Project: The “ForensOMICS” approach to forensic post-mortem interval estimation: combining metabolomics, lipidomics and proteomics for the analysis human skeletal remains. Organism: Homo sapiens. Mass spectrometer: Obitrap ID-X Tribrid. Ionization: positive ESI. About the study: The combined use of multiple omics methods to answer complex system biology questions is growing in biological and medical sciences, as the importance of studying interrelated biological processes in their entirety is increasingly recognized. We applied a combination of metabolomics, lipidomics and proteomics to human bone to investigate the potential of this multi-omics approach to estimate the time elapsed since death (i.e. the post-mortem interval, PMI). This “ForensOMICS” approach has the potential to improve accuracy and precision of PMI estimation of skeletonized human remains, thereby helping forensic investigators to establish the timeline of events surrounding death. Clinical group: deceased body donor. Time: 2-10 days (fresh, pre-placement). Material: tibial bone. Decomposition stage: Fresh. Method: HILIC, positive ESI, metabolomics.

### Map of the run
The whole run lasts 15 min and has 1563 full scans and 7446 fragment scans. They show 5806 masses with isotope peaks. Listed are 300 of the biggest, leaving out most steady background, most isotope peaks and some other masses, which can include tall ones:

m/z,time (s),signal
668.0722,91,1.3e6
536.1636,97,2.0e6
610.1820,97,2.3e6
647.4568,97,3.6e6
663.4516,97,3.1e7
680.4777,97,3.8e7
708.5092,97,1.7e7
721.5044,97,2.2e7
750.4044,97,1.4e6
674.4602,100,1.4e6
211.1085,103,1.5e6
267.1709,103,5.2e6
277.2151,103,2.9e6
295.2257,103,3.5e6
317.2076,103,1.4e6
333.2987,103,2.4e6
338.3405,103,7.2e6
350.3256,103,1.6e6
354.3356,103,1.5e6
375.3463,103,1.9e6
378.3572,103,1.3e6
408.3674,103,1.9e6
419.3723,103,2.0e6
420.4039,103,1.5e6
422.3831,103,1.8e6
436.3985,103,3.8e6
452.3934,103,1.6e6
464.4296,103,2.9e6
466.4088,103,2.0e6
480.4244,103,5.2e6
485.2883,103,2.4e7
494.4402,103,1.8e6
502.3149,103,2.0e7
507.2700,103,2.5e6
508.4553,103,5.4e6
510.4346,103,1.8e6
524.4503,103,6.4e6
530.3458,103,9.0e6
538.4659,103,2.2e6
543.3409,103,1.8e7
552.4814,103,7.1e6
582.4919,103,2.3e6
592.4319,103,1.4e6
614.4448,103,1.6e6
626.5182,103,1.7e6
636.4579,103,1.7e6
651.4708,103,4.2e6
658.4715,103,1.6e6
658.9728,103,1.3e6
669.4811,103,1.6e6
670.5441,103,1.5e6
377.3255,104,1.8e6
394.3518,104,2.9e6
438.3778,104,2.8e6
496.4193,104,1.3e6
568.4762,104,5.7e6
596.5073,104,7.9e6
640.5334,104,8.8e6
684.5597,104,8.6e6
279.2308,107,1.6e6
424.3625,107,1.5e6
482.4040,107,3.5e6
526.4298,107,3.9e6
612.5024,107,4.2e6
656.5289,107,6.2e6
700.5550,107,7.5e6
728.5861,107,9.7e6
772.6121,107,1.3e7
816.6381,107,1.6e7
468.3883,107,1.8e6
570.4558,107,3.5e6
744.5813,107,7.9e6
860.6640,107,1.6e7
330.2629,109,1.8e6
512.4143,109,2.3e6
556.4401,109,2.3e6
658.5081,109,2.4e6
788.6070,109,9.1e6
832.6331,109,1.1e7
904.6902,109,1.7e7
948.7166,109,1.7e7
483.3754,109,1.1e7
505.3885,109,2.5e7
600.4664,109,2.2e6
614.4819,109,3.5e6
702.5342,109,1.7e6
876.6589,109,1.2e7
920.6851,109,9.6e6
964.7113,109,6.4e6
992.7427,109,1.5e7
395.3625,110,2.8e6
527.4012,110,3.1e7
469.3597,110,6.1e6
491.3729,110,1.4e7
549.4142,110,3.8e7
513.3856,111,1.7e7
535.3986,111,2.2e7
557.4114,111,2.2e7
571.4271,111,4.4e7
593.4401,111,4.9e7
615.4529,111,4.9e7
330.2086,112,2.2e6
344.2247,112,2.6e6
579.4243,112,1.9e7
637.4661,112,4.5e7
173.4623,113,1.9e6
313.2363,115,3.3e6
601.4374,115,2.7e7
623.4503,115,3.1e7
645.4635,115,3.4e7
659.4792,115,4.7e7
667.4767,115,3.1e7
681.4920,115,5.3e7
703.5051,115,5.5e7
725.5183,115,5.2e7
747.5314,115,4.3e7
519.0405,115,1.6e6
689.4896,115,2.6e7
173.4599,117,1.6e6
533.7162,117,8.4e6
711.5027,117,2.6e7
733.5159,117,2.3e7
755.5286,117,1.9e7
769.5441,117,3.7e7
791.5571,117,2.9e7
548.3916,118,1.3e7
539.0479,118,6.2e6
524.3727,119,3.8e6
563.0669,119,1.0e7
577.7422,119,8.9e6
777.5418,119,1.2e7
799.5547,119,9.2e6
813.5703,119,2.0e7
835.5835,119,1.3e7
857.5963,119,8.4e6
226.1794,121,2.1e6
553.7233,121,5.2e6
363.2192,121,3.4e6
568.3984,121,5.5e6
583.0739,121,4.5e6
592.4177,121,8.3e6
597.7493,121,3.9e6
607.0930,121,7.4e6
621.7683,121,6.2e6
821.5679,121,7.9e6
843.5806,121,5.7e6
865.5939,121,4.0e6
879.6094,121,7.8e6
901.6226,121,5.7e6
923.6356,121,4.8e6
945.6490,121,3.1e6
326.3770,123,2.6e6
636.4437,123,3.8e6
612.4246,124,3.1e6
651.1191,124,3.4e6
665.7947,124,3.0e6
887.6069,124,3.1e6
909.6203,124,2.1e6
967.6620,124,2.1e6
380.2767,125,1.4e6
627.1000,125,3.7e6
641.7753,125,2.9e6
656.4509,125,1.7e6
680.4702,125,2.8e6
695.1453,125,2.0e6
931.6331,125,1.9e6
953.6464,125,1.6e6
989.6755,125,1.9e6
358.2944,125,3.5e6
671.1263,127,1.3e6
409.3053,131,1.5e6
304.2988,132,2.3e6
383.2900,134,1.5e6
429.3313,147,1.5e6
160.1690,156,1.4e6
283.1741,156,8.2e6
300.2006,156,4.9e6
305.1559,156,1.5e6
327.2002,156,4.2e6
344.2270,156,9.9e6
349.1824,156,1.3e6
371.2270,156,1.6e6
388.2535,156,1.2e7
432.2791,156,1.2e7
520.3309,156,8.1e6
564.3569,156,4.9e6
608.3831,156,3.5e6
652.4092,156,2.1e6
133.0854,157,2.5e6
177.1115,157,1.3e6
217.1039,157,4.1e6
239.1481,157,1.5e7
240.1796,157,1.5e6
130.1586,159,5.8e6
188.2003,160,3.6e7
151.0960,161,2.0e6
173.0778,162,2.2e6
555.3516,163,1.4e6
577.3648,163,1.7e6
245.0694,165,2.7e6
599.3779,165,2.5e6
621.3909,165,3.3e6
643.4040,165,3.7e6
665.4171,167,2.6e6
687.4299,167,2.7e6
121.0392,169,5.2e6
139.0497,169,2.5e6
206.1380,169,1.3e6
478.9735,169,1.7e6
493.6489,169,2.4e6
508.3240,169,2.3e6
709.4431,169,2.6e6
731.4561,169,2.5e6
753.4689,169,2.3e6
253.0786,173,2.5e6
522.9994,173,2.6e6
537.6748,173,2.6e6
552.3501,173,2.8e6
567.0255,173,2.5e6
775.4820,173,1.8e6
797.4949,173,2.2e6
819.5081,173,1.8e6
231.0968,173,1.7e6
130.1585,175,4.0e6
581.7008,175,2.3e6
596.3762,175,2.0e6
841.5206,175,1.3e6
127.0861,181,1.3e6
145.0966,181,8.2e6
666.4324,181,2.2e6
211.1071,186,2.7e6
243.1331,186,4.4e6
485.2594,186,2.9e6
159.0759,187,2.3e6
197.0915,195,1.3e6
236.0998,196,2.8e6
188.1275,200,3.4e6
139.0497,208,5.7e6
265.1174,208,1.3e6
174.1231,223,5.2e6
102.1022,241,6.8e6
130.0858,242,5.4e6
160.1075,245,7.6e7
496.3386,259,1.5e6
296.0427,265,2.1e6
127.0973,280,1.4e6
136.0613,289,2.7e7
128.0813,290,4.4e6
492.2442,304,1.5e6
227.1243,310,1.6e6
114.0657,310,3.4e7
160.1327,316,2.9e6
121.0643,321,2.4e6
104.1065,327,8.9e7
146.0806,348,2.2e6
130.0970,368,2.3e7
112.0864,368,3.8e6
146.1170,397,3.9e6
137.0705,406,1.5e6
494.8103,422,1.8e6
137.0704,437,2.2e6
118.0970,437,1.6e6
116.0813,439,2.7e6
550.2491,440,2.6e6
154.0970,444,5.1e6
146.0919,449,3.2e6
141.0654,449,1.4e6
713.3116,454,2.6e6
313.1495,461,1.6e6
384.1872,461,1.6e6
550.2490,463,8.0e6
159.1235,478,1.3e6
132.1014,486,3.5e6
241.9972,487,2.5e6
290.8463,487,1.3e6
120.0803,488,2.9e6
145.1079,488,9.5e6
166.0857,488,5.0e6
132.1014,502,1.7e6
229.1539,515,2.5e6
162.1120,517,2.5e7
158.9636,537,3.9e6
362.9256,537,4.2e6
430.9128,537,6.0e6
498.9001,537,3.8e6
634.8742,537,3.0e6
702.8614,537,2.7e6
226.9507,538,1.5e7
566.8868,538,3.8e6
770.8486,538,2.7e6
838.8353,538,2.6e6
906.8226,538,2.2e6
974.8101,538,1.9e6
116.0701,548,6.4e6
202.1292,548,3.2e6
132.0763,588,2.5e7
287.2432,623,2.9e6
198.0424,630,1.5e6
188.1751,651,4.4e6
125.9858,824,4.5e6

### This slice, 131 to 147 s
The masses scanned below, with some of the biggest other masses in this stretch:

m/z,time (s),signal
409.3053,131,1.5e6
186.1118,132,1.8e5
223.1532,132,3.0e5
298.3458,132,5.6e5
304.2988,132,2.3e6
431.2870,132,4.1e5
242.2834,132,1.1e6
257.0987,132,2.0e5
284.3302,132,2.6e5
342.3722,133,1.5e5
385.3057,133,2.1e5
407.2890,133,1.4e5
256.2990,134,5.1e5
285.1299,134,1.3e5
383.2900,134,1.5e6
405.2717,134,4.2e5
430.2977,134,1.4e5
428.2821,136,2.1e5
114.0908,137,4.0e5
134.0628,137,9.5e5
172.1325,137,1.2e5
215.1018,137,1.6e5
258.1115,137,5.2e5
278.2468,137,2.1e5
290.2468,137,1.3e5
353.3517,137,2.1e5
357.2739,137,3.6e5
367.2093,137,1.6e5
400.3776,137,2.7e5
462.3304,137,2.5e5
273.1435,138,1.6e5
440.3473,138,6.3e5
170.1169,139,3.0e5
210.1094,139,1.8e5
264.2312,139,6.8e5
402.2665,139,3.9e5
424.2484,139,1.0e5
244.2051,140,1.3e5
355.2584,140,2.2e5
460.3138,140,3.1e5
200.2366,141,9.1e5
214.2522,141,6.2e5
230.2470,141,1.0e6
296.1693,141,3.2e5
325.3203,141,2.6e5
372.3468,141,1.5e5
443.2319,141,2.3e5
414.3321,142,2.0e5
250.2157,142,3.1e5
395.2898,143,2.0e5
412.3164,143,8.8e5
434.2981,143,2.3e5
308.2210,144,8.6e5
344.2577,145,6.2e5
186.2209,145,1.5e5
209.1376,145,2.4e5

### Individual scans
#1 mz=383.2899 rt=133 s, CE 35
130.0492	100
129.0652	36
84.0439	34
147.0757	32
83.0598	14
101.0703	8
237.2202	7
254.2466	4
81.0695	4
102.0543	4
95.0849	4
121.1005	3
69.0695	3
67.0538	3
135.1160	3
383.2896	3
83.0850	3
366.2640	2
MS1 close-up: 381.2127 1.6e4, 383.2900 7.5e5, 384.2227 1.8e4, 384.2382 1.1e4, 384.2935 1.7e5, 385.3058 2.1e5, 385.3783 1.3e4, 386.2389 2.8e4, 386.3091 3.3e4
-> C21H38N2O4, seen as [M+H]+: FA 16:1 amide of glutamine.
Fragment ions:
81.0695 C6H9+
83.0598 C4H7N2+
83.0850 C6H11+
84.0439 C4H6NO+
95.0849 C7H11+
101.0703 C4H9N2O+
102.0543 C4H8NO2+
121.1005 C9H13+
129.0652 C5H9N2O2+
130.0492 C5H8NO3+
135.1160 C10H15+
147.0757 C5H11N2O3+
237.2202 C16H29O+
254.2466 C16H32NO+
383.2896 C21H39N2O4+ (precursor)

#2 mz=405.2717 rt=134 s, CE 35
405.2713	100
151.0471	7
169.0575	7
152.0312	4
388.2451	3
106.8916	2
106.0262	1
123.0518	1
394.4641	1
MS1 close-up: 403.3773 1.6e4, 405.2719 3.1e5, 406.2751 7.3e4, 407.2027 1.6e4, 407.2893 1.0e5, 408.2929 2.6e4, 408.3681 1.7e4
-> Comes out with scan 1, and together they fit one molecule, C21H38N2O4, as [M+H]+ there and [M+Na]+ here. Probably FA 16:1 amide of glutamine, C21H38N2O4, as [M+Na]+. (p = 0.74).
Fragment ions:
106.0262 C4H5NNaO+
123.0518 C4H8N2NaO+
151.0471 C5H8N2NaO2+
152.0312 C5H7NNaO3+
169.0575 C5H10N2NaO3+
388.2451 C21H35NNaO4+ loss of NH3
405.2713 C21H38N2NaO4+ (precursor)

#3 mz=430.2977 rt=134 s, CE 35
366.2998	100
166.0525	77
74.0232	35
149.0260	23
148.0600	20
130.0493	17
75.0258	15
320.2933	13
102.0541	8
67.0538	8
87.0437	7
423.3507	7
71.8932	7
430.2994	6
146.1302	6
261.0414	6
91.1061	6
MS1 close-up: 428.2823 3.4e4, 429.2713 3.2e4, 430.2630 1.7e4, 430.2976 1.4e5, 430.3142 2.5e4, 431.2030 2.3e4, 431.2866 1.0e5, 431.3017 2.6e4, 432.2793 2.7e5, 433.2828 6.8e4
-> Likely formula C23H43NO4S ([M+H]+, ion C23H44NO4S+). (p = 0.95). Likely class: Carboxylic acids and derivatives.
Fragment ions:
67.0538 C5H7+
74.0232 C2H4NO2+
87.0437 C4H7O2+
102.0541 C4H8NO2+
130.0493 C5H8NO3+
148.0600 C5H10NO4+
149.0260 C5H9O3S+
166.0525 C5H12NO3S+
320.2933 C21H38NO+
430.2994 C23H44NO4S+ (precursor)

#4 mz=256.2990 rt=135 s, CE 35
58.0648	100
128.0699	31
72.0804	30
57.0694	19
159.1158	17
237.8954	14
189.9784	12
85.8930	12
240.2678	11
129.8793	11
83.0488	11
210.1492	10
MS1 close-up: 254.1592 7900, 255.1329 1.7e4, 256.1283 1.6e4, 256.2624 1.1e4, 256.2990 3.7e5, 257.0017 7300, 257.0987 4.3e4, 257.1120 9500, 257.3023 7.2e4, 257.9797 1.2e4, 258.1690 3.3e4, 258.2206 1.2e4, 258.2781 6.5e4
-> [M]+ of C17H38N; probably Trimethyltetradecylammonium, CCCCCCCCCCCCCC[N+](C)(C)C or a near isomer. A better scan would help confirm this. (p = 0.88).
Fragment ions:
57.0694 C4H9+
58.0648 C3H8N+
72.0804 C4H10N+
240.2678 C16H34N+ loss of CH4

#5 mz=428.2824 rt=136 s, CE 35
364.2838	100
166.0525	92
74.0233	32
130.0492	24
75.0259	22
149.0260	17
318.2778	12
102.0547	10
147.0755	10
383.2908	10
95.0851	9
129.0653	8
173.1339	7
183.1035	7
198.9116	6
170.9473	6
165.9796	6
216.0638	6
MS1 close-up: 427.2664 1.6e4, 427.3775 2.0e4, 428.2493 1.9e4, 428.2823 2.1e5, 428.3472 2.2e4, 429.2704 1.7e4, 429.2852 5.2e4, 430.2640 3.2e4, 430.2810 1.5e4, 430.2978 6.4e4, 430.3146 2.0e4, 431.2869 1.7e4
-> Likely formula C23H41NO4S ([M+H]+, ion C23H42NO4S+). (p = 0.94).
Fragment ions:
74.0233 C2H4NO2+
75.0259 C3H7S+
95.0851 C7H11+
102.0547 C4H8NO2+
130.0492 C5H8NO3+
149.0260 C5H9O3S+
166.0525 C5H12NO3S+
318.2778 C21H36NO+
364.2838 C22H38NO3+ loss of CH4OS

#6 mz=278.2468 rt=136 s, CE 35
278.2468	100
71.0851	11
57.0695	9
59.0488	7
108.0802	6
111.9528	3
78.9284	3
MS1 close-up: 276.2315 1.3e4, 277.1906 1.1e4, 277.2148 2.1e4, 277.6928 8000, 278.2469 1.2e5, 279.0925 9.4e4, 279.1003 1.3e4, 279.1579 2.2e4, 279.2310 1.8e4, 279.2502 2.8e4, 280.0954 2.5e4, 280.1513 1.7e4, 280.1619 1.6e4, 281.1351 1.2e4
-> Ion formula C18H32NO+; adduct and structure open. (p = 0.92).
Fragment ions:
57.0695 C4H9+
59.0488 C3H7O+
71.0851 C5H11+
108.0802 C7H10N+
278.2468 C18H32NO+ (precursor)

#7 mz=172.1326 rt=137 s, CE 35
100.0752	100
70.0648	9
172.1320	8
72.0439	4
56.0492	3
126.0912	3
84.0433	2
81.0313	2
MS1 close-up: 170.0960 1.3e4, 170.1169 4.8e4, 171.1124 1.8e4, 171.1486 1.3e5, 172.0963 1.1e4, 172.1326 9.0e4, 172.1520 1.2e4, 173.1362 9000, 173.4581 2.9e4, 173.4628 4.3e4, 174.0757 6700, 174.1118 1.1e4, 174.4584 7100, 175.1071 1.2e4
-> Likely formula C9H17NO2 ([M+H]+, ion C9H18NO2+). (p = 0.90).
Fragment ions:
70.0648 C4H8N+
100.0752 C5H10NO+ loss of C4H8O
172.1320 C9H18NO2+ (precursor)
Chance of each structure for C9H17NO2 [M+H]+:
13% 2,2-dimethyl-3-morpholin-4-ylpropanal, CC(C)(C=O)CN1CCOCC1
4% 3-methyl-4-morpholin-4-ylbutan-2-one, CC(=O)C(C)CN1CCOCC1
83% something else

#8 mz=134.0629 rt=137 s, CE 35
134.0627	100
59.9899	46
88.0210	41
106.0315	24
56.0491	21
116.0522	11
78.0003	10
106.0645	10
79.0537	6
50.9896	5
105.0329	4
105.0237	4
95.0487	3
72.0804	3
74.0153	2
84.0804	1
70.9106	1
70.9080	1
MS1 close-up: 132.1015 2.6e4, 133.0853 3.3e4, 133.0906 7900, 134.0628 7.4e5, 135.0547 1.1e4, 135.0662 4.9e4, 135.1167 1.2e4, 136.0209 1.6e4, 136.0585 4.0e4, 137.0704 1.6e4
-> Likely formula C5H11NOS ([M+H]+, ion C5H12NOS+). (p = 0.97).
Fragment ions:
50.9896 H3OS+ loss of C5H9N
56.0491 C3H6N+ loss of C2H6OS
59.9899 CH2NS+ loss of C4H10O
72.0804 C4H10N+ loss of CH2OS
78.0003 CH4NOS+ loss of C4H8
88.0210 C3H6NS+ loss of C2H6O
106.0315 C3H8NOS+ loss of C2H4
116.0522 C5H10NS+ loss of H2O
134.0627 C5H12NOS+ (precursor)

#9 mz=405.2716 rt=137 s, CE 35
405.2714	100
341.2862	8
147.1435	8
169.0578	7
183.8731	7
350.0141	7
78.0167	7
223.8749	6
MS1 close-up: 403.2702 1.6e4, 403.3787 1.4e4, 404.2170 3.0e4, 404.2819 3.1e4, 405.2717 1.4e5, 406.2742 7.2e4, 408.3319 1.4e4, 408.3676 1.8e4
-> Comes out with scan 1, and together they fit one molecule, C21H38N2O4, as [M+H]+ there and [M+Na]+ here. So this ion is probably C21H38N2NaO4+.

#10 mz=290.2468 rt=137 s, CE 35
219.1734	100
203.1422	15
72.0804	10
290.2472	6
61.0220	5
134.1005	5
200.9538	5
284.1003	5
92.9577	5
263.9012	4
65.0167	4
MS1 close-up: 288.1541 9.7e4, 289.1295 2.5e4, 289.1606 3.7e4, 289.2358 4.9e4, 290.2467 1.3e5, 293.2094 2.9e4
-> Likely formula C19H31NO ([M+H]+, ion C19H32NO+). (p = 0.85).
Fragment ions:
72.0804 C4H10N+
203.1422 C14H19O+ loss of C5H13N
219.1734 C15H23O+ loss of C4H9N
290.2472 C19H32NO+ (precursor)
Chance of each structure for C19H31NO [M+H]+:
49% 2,6-ditert-butyl-4-(pyrrolidin-1-ylmethyl)phenol, CC(C)(C)c1cc(CN2CCCC2)cc(C(C)(C)C)c1O
51% something else

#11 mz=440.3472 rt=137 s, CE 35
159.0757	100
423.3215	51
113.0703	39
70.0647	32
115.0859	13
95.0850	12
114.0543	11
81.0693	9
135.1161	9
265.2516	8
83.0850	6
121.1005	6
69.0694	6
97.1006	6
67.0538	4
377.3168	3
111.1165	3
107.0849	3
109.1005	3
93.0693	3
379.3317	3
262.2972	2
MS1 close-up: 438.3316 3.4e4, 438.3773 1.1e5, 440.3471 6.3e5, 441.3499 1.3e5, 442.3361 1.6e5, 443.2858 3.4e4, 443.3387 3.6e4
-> A weak lead: FA 18:1 amide of citrulline, C24H45N3O4, [M+H]+. (p = 0.80).
Fragment ions:
67.0538 C5H7+
69.0694 C5H9+
70.0647 C4H8N+
81.0693 C6H9+
83.0850 C6H11+
95.0850 C7H11+
97.1006 C7H13+
113.0703 C5H9N2O+
114.0543 C5H8NO2+
115.0859 C5H11N2O+
121.1005 C9H13+
135.1161 C10H15+
159.0757 C6H11N2O3+
265.2516 C18H33O+

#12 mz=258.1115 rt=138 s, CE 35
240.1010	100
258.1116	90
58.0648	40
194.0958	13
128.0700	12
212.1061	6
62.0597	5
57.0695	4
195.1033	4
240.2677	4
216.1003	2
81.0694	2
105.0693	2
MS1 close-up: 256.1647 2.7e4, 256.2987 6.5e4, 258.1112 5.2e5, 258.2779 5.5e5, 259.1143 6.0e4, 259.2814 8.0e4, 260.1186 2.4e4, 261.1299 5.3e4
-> Likely formula C15H15NO3 ([M+H]+, ion C15H16NO3+). (p = 0.87) The spectrum may be mixed.
Fragment ions:
57.0695 C4H9+
58.0648 C3H8N+
62.0597 C2H8NO+
128.0700 C6H10NO2+
194.0958 C14H12N+ loss of CH2O2 + H2O
212.1061 C14H14NO+ loss of CH2O2
240.1010 C15H14NO2+ loss of H2O
258.1116 C15H16NO3+ (precursor)
Chance of each structure for C15H15NO3 [M+H]+:
13% 2-[4-[hydroxy(pyridin-2-yl)methyl]phenyl]propanoic acid, CC(C(=O)O)c1ccc(C(O)c2ccccn2)cc1
7% 3-Hydroxymethylmefenamic acid, Cc1c(CO)cccc1Nc1ccccc1C(=O)O
80% something else

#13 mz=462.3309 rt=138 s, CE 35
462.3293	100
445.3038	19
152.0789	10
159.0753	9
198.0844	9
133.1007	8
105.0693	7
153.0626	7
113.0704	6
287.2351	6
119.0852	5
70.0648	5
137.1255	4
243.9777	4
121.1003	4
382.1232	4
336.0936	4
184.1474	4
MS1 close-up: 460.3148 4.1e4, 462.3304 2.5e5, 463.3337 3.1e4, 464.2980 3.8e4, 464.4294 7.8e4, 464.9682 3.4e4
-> Comes out with scan 11, and together they fit one molecule, C24H45N3O4, as [M+H]+ there and [M+Na]+ here. Going by this scan only: Best ion formula, uncertain: C26H44N3O4+. (p = 0.79).
Fragment ions:
70.0648 C4H8N+
105.0693 C8H9+
113.0704 C5H9N2O+
119.0852 C9H11+
121.1003 C9H13+
133.1007 C10H13+
159.0753 C6H11N2O3+
287.2351 C20H31O+
445.3038 C26H41N2O4+ loss of NH3
462.3293 C26H44N3O4+ (precursor)

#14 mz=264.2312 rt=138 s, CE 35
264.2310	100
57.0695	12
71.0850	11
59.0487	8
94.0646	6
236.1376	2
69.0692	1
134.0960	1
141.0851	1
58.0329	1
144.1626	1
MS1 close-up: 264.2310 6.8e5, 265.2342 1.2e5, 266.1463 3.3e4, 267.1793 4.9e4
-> Ion formula C17H30NO+; adduct and structure open. (p = 0.95).
Fragment ions:
57.0695 C4H9+
59.0487 C3H7O+
69.0692 C5H9+
71.0850 C5H11+
94.0646 C6H8N+
134.0960 C9H12N+
264.2310 C17H30NO+ (precursor)

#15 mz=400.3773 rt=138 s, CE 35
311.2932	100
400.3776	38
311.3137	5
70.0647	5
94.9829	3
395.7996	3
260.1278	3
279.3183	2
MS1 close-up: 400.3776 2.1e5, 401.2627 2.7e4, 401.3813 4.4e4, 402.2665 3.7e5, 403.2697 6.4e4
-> Ion formula C24H50NO3+; adduct and structure open. (p = 0.92).
Fragment ions:
70.0647 C4H8N+
311.2932 C20H39O2+ loss of C4H11NO
400.3776 C24H50NO3+ (precursor)
Chance of each structure for C24H50NO3 [M]+:
20% 2-hydroxyethyl-dimethyl-(2-octadecanoyloxyethyl)azanium, CCCCCCCCCCCCCCCCCC(=O)OCC[N+](C)(C)CCO
80% something else

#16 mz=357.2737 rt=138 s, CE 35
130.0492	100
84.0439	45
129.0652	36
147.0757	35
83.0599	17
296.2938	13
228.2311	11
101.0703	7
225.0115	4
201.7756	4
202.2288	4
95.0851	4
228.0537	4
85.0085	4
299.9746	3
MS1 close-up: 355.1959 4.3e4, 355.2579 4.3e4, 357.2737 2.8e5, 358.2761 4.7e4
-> Gln-C14:0, C19H36N2O4, [M+H]+, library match (level 2). SMILES CCCCCCCCCCCCCC(=O)NC(CCC(N)=O)C(=O)O Chain, branch and double-bond positions are not determined.
Fragment ions:
83.0599 C4H7N2+
84.0439 C4H6NO+
95.0851 C7H11+
101.0703 C4H9N2O+
129.0652 C5H9N2O2+
130.0492 C5H8NO3+
147.0757 C5H11N2O3+
228.2311 C14H30NO+

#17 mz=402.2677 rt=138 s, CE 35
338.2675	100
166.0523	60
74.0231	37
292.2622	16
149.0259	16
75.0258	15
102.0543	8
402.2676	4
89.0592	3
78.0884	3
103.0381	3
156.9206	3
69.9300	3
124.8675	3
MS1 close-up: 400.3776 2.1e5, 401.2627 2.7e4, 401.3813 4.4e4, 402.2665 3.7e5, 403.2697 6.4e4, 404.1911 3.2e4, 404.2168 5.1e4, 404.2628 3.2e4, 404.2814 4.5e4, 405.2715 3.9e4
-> Likely formula C21H39NO4S ([M+H]+, ion C21H40NO4S+). (p = 0.96).
Fragment ions:
74.0231 C2H4NO2+
102.0543 C4H8NO2+
149.0259 C5H9O3S+
166.0523 C5H12NO3S+
292.2622 C19H34NO+
338.2675 C20H36NO3+ loss of CH4OS
402.2676 C21H40NO4S+ (precursor)

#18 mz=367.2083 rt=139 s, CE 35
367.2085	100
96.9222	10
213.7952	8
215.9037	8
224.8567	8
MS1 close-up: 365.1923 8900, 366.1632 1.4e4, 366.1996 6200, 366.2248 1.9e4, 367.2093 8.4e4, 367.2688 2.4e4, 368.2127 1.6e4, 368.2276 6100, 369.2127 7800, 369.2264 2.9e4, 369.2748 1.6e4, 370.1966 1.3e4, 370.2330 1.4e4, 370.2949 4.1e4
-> Best ion formula, uncertain: C18H32NaO6+. A better scan would help confirm this.

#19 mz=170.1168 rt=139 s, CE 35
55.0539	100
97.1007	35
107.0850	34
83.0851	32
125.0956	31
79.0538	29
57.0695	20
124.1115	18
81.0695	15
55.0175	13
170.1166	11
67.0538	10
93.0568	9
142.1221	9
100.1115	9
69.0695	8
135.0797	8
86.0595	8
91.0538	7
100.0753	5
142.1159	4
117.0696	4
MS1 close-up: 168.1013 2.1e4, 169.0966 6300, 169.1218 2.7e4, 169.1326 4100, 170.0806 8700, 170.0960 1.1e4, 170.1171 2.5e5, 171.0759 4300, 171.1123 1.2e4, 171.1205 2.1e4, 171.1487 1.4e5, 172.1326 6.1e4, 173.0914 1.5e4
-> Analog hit: Azelaic acid | O=C(O)CCCCCCCC(=O)O | [M+H-H2O]+ | delta -0.9840 | +HN -O. That gives C9H16NO2+. Most simply O replaced by NH (such as acid to amide), position undetermined. Treat the relationship as a lead only.
Fragment ions:
55.0175 C3H3O+
55.0539 C4H7+
67.0538 C5H7+
69.0695 C5H9+
79.0538 C6H7+ loss of C3H9NO2
81.0695 C6H9+ loss of C3H7NO2
83.0851 C6H11+ loss of C3H5NO2
86.0595 C4H8NO+ loss of C5H8O
91.0538 C7H7+
97.1007 C7H13+ loss of C2H3NO2
100.1115 C6H14N+ loss of C3H2O2
107.0850 C8H11+ loss of CH5NO2
124.1115 C8H14N+ loss of CH2O2
125.0956 C8H13O+ loss of CH3NO
135.0797 C9H11O+ loss of H2O + NH3
170.1166 C9H16NO2+ (precursor)

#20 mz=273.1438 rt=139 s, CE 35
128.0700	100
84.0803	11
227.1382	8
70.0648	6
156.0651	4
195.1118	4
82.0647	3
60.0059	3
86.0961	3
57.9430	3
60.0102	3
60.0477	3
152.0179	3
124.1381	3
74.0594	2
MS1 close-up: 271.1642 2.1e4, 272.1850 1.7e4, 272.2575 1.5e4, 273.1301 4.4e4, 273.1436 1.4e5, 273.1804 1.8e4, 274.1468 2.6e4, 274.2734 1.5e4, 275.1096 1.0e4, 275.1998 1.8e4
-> Likely formula C12H20N2O5 ([M+H]+, ion C12H21N2O5+). (p = 0.98).
Fragment ions:
70.0648 C4H8N+
84.0803 C5H10N+
128.0700 C6H10NO2+
156.0651 C7H10NO3+
227.1382 C11H19N2O3+ loss of CH2O2
Chance of each structure for C12H20N2O5 [M+H]+:
22% COC(=O)N1CCCC1C(=O)NC(C(=O)O)C(C)C (in silico)
78% something else

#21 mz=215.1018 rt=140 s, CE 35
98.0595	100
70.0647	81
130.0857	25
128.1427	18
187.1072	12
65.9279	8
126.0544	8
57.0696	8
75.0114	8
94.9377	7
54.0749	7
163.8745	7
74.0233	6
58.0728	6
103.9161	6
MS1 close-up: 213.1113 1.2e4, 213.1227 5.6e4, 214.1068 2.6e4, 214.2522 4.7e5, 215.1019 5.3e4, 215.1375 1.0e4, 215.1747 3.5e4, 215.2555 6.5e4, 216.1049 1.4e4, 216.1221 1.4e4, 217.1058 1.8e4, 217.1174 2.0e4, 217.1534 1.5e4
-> Formula: undetermined. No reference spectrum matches. The spectrum may be mixed.

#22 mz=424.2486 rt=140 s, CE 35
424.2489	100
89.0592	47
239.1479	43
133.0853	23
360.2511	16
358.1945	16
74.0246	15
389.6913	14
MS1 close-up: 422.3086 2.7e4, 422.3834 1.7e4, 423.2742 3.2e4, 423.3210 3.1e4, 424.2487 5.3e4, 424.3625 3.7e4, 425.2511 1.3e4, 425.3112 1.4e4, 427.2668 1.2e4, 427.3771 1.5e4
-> Elutes with scan 17, and the two masses fit one molecule, C21H39NO4S, as [M+H]+ there and [M+Na]+ here. Without that clue: Best ion formula, uncertain: C17H39NNaO9+. This ion alone may not settle the call. (p = 0.76).
Fragment ions:
89.0592 C4H9O2+
133.0853 C6H13O3+
239.1479 C10H23O6+
424.2489 C17H39NNaO9+ (precursor)

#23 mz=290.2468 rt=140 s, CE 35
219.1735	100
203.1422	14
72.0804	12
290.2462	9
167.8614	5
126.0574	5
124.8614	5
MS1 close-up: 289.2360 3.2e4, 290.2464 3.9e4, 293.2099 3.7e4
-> Likely formula C19H31NO ([M+H]+, ion C19H32NO+). (p = 0.86). Likely class: Benzene and substituted derivatives.
Fragment ions:
72.0804 C4H10N+
203.1422 C14H19O+ loss of C5H13N
219.1735 C15H23O+ loss of C4H9N
290.2462 C19H32NO+ (precursor)
Chance of each structure for C19H31NO [M+H]+:
49% 2,6-ditert-butyl-4-(pyrrolidin-1-ylmethyl)phenol, CC(C)(C)c1cc(CN2CCCC2)cc(C(C)(C)C)c1O
51% something else

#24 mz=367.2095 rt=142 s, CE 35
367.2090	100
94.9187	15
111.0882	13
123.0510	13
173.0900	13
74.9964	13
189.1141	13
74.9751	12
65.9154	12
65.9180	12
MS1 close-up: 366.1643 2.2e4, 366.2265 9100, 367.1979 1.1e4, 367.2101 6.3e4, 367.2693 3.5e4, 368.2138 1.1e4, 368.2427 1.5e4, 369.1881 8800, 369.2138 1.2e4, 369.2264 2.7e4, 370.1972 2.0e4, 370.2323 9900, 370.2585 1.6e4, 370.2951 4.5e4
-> Best ion formula, uncertain: C18H32NaO6+. A better scan would help confirm this. Much of the strong signal is not assigned to this ion.

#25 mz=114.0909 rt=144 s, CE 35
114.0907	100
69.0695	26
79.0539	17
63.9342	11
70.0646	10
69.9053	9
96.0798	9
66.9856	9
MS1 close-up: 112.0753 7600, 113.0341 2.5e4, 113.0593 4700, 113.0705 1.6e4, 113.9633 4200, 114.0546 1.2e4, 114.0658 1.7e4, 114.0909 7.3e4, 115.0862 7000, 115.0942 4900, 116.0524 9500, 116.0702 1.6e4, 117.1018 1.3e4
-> Tentatively Caprolactam, OC1=NCCCCC1 (C6H11NO, [M+H]+). (p = 0.52).
Fragment ions:
69.0695 C5H9+ loss of CH3NO
70.0646 C4H8N+ loss of C2H4O
79.0539 C6H7+ loss of H2O + NH3
96.0798 C6H10N+ loss of H2O
114.0907 C6H12NO+ (precursor)
Chance of each structure for C6H11NO [M+H]+:
52% Caprolactam, OC1=NCCCCC1
5% Cyclohexanone oxime, ON=C1CCCCC1
4% 5-aminobicyclo[2.1.1]hexan-2-ol, NC1C2CC(O)C1C2
39% something else

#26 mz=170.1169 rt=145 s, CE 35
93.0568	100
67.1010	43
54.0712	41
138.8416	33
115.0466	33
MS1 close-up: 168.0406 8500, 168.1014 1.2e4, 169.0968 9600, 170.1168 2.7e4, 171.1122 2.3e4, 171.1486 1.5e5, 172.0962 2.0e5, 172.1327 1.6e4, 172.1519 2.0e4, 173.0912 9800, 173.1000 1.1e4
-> Ion formula C9H16NO2+; adduct and structure open.

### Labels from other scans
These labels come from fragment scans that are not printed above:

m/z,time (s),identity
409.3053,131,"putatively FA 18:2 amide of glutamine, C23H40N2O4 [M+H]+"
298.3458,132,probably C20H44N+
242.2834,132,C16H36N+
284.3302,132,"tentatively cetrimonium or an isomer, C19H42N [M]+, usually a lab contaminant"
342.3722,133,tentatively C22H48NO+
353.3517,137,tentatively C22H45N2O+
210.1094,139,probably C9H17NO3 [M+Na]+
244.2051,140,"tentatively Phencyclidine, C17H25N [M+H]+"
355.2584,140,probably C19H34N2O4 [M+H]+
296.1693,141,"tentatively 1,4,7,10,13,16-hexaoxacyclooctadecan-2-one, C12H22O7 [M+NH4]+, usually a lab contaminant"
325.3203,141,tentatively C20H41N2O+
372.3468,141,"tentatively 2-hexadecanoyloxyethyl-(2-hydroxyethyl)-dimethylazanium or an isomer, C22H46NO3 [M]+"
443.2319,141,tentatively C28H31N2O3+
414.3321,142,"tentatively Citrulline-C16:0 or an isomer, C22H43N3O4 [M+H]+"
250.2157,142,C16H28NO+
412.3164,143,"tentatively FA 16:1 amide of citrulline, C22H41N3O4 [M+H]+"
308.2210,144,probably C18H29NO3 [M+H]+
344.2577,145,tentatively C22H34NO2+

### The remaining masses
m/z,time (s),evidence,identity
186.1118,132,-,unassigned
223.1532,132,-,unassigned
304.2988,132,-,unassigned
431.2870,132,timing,probably [M+Na]+ of the molecule that gives 409.3053 (putatively FA 18:2 amide of glutamine)
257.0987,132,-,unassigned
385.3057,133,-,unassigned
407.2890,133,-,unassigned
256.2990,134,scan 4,"likely Trimethyltetradecylammonium or an isomer, C17H38N [M]+, usually a lab contaminant"
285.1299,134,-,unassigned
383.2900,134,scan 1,"putatively FA 16:1 amide of glutamine, C21H38N2O4 [M+H]+"
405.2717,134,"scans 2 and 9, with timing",probably [M+Na]+ of the molecule that gives 383.2900 (putatively FA 16:1 amide of glutamine)
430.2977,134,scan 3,probably C23H43NO4S [M+H]+
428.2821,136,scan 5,probably C23H41NO4S [M+H]+
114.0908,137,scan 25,"tentatively Caprolactam, C6H11NO [M+H]+, usually a lab contaminant"
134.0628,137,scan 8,probably C5H11NOS [M+H]+
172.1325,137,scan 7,probably C9H17NO2 [M+H]+
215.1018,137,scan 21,unassigned
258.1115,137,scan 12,probably C15H15NO3 [M+H]+ (the spectrum may be mixed)
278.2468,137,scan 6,C18H32NO+
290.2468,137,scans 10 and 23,probably C19H31NO [M+H]+
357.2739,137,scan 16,"putatively Gln-C14:0 or an isomer, C19H36N2O4 [M+H]+"
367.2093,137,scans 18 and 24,tentatively C18H32NaO6+
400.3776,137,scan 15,C24H50NO3+
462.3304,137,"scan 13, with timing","tentatively C26H44N3O4+, though it may just be [M+Na]+ of the molecule that gives 440.3473 (tentatively FA 18:1 amide of citrulline)"
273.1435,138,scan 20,probably C12H20N2O5 [M+H]+
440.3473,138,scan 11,"tentatively FA 18:1 amide of citrulline, C24H45N3O4 [M+H]+"
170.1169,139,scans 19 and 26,C9H16NO2+
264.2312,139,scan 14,C17H30NO+
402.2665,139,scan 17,probably C21H39NO4S [M+H]+
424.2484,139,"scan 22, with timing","tentatively C17H39NNaO9+, though it may just be [M+Na]+ of the molecule that gives 402.2665 (C21H39NO4S)"
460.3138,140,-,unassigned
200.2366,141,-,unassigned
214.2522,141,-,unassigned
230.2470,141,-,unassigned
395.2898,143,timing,probably [M+H-NH3]+ of the molecule that gives 412.3164 (tentatively FA 16:1 amide of citrulline)
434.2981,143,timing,probably [M+Na]+ of the molecule that gives 412.3164 (tentatively FA 16:1 amide of citrulline)
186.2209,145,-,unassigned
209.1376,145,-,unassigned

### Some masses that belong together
- At 131 s, 2 masses probably come from one molecule, putatively FA 18:2 amide of glutamine (C23H40N2O4): 409.3053 [M+H]+ and 431.2870 [M+Na]+.
- At 134 s, 2 masses probably come from one molecule, putatively FA 16:1 amide of glutamine (C21H38N2O4): 383.2900 [M+H]+ and 405.2717 [M+Na]+.
- At 143 s, 3 masses probably come from one molecule, tentatively FA 16:1 amide of citrulline (C22H41N3O4): 412.3164 [M+H]+, 434.2981 [M+Na]+ and 395.2898 [M+H-NH3]+.